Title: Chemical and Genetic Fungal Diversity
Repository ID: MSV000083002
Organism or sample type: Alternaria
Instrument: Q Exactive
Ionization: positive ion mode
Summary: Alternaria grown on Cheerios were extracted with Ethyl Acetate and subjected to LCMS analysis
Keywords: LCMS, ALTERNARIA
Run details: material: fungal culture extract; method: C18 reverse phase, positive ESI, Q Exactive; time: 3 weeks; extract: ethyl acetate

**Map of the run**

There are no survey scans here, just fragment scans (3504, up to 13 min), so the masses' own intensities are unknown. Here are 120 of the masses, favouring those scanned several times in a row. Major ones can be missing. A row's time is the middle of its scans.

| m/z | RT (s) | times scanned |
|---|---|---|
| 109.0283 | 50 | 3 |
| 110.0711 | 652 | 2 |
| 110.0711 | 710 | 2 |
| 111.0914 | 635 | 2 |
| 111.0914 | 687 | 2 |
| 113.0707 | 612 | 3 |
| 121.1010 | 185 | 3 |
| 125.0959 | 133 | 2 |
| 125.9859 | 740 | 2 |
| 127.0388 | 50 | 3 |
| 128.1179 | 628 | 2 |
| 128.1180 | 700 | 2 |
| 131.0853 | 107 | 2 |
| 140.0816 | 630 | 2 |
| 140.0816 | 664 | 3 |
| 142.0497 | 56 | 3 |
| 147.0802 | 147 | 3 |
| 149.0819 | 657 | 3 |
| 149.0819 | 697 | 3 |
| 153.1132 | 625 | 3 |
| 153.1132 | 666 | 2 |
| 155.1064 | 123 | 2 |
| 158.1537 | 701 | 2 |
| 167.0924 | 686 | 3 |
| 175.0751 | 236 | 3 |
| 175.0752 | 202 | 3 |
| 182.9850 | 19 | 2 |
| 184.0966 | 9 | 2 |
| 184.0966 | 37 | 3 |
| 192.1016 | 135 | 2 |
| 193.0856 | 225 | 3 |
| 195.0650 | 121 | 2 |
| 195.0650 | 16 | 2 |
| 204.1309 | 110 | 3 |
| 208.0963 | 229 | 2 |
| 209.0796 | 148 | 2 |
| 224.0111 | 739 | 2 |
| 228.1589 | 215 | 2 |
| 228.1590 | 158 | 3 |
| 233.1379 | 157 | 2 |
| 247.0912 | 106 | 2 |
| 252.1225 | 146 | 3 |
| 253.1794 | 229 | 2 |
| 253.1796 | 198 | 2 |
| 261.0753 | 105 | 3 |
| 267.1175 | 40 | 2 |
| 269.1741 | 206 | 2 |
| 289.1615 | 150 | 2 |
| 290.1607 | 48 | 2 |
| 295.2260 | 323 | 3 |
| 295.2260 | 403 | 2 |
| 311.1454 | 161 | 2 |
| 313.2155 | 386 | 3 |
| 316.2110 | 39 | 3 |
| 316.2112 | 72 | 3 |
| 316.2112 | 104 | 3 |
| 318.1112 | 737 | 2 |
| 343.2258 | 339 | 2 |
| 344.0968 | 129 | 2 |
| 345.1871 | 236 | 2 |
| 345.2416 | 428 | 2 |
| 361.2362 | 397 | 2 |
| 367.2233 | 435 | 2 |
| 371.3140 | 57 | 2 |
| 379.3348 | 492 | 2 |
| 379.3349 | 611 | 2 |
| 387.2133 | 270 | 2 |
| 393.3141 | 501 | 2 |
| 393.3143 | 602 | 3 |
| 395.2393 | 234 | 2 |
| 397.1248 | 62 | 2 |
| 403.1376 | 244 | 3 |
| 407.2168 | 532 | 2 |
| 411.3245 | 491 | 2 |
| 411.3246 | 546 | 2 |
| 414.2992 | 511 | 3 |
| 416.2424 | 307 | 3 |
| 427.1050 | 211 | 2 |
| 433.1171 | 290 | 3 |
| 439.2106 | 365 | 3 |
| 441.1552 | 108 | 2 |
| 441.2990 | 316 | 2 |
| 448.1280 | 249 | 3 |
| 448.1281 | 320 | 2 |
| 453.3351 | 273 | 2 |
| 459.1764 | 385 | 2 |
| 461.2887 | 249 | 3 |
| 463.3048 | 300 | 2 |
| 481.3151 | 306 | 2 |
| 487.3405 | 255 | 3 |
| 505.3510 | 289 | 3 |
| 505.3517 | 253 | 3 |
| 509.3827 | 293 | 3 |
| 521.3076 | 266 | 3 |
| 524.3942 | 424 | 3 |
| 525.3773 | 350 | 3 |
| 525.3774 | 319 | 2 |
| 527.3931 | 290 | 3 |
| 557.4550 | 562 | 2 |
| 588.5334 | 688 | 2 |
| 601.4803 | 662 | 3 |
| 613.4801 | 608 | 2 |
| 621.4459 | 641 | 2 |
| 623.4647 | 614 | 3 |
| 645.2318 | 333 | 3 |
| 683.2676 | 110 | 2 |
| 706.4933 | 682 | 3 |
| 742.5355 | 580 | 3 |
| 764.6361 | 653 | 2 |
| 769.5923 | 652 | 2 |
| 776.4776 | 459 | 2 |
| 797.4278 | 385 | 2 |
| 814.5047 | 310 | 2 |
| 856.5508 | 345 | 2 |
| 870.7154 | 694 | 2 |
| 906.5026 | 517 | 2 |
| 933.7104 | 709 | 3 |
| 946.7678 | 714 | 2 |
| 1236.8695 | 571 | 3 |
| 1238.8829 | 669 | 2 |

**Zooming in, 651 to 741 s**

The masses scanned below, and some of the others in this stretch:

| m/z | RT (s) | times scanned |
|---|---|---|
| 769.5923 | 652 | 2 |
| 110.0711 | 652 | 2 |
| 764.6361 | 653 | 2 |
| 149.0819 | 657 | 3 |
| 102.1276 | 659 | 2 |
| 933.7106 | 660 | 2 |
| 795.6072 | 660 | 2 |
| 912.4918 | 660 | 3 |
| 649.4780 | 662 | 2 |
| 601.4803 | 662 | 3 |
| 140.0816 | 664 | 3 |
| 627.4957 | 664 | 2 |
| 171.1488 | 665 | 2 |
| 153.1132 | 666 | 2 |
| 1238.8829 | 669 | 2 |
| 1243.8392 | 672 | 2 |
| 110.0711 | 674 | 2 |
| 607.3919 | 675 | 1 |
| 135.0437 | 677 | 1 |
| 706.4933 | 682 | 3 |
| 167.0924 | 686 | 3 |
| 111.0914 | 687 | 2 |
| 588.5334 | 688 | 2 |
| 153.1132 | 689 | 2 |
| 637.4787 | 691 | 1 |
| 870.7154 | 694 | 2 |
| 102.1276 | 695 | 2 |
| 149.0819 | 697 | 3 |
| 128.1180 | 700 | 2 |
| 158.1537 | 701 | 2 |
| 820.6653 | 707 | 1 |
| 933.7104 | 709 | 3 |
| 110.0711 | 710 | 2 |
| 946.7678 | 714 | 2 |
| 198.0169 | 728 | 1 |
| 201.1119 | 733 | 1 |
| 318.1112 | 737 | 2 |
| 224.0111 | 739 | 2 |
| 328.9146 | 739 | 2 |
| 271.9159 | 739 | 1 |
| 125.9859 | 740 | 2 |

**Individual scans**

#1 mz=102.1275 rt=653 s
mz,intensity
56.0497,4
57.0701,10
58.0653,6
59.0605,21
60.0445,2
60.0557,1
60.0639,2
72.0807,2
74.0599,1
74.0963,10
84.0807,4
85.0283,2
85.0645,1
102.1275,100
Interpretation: Losses from the precursor: C2H4 to 74.0963, C2H7N to 57.0701. Assigned product ions: 74.0963 C4H12N+, 57.0701 C4H9+. The ion is C6H16N+.

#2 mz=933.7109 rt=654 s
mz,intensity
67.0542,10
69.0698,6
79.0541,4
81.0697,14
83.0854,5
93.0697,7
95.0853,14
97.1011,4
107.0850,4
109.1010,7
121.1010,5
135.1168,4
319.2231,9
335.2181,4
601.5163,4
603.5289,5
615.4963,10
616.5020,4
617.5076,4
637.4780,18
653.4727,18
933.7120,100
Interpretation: Assigned ions: 653.4727 C39H66NaO6+, 637.4780 C39H66NaO5+, 95.0853 C7H11+, 81.0697 C6H9+. Ion formula probably C57H98NaO8+.

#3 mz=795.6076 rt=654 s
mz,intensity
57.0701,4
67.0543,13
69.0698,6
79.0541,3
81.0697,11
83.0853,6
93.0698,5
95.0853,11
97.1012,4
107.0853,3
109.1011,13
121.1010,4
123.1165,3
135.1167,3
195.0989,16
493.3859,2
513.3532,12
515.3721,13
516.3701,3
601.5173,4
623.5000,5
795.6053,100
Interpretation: Ion formula probably C48H84NaO7+.

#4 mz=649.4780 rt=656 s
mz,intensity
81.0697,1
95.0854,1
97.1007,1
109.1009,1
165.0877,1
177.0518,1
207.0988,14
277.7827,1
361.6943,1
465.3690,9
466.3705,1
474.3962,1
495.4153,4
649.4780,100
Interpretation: Ion formula probably C37H70KO6+. Another ion of the same compound would help confirm this.

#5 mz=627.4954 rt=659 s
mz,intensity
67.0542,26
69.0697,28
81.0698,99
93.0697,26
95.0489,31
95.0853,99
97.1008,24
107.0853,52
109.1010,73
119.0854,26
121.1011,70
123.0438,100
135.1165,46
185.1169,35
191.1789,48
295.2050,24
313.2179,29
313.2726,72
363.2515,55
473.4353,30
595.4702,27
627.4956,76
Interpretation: Losses from the precursor: CH4O to 595.4702. Ion formula probably C38H68NaO5+. Another ion of the same compound would help confirm this. Estimated probability 0.54.

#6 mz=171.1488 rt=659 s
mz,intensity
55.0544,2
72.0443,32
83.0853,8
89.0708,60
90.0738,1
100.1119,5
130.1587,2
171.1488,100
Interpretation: Assigned ions: 100.1119 C6H14N+, 89.0708 C3H9N2O+, 83.0853 C6H11+, 72.0443 C3H6NO+. Likely formula C9H18N2O ([M+H]+, ion C9H19N2O+). Estimated probability 0.90.
Chance of each structure for C9H18N2O [M+H]+: 3-Cyclohexyl-1,1-dimethylurea, CN(C)C(=O)NC1CCCCC1: 0.28 | something else: 0.72

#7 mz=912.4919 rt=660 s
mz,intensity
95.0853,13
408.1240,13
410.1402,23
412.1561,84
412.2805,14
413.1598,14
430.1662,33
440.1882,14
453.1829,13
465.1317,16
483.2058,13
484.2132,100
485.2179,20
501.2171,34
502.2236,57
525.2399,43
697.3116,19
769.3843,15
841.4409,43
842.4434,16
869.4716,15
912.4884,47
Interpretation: Fragments with one fitting formula: 95.0853 C7H11+.

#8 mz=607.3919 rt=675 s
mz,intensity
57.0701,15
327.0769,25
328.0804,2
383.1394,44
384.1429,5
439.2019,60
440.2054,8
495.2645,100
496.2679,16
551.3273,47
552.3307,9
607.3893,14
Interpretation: Peaks explained: 495.2645 C30H40O4P+, 439.2019 C26H32O4P+. Likely formula C38H55O4P ([M+H]+, ion C38H56O4P+). Estimated probability 0.85. Class: Organic phosphoric acids and derivatives.
Chance of each structure for C38H55O4P [M+H]+: CC(C)(C)c1ccc(OP(=O)(Oc2ccc(C(C)(C)C)cc2C(C)(C)C)Oc2ccc(C(C)(C)C)cc2C(C)(C)C)cc1 (in silico): 0.20 | something else: 0.80

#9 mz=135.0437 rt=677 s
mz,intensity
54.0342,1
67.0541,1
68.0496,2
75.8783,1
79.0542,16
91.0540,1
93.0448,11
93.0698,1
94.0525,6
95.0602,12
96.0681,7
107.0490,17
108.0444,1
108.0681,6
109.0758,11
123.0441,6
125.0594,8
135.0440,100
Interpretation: Losses from the precursor: CO to 107.0490. Fragments: 107.0490 C7H7O+, 91.0540 C7H7+, 79.0542 C6H7+. The ion is C8H7O2+.

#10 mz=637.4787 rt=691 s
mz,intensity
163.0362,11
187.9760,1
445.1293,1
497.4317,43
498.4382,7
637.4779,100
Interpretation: Ranked ion formulas (unconfirmed): C39H66NaO5+ 0.15.

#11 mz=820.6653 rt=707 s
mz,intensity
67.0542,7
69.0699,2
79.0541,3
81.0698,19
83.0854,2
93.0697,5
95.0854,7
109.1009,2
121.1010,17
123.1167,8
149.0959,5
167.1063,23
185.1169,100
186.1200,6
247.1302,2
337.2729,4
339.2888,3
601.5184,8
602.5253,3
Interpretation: Fragments with one fitting formula: 123.1167 C9H15+, 95.0854 C7H11+, 81.0698 C6H9+, 67.0542 C5H7+.

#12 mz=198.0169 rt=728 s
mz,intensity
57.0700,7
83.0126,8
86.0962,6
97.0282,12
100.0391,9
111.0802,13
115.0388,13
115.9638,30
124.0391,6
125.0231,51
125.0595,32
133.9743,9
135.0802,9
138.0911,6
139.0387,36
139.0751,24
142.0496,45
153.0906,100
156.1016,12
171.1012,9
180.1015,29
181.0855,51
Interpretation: Fragments with one fitting formula: 125.0231 C6H5O3+, 124.0391 C6H6NO2+, 115.0388 C5H7O3+, 100.0391 C4H6NO2+, 83.0126 C4H3O2+.

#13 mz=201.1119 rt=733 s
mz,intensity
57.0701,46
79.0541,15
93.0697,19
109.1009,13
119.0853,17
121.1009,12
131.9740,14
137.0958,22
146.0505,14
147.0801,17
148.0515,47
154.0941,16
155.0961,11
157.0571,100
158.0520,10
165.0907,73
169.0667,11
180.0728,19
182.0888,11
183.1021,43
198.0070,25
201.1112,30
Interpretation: Losses from the precursor: H2O to 183.1021, 2 H2O to 165.0907, 3 H2O to 147.0801, CH2O2 + H2O to 137.0958. Likely formula C10H16O4 ([M+H]+, ion C10H17O4+).

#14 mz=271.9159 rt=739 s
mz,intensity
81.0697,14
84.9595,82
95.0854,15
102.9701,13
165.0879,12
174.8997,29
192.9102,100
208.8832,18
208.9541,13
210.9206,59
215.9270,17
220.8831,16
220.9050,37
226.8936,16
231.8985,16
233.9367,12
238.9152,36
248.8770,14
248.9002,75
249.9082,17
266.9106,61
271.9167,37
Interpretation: Reads as inorganic or metal-containing ion. Estimated probability 0.80.

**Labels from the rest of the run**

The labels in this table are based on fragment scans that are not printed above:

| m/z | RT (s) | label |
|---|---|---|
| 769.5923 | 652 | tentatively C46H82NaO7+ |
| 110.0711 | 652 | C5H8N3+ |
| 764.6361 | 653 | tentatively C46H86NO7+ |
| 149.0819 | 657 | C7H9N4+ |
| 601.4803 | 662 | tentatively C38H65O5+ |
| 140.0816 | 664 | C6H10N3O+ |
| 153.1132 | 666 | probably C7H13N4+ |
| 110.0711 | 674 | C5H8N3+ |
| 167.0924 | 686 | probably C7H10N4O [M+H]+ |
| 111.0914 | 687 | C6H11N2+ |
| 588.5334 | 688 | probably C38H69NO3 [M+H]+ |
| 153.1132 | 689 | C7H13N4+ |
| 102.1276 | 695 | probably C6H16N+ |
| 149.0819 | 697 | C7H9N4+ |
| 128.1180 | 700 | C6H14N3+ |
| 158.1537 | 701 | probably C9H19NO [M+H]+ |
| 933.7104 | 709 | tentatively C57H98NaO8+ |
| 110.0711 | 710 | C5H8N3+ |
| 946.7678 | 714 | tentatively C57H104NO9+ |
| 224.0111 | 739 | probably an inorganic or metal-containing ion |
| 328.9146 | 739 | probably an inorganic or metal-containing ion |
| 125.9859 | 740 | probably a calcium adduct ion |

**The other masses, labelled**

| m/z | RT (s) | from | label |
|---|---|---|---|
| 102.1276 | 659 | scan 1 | probably C6H16N+ |
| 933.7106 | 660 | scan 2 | tentatively C57H98NaO8+ |
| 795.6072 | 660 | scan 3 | tentatively C48H84NaO7+ |
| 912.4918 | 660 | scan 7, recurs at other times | not assigned (perhaps background, or a peak's tail) |
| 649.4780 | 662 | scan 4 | tentatively C37H70KO6+ |
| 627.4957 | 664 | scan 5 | tentatively C38H68NaO5+ |
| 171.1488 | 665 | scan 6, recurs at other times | probably C9H18N2O [M+H]+ (perhaps background, or a peak's tail) |
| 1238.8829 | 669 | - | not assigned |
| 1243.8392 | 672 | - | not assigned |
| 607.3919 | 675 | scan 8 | probably C38H55O4P [M+H]+ |
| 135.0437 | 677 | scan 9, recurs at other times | probably C8H7O2+ (perhaps background, or a peak's tail) |
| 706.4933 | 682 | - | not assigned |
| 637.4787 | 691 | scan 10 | not assigned |
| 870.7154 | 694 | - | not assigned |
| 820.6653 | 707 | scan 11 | not assigned |
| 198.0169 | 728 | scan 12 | not assigned |
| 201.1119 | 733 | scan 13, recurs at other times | probably C10H16O4 [M+H]+ (perhaps background, or a peak's tail) |
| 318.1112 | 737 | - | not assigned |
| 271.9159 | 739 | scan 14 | probably an inorganic or metal-containing ion |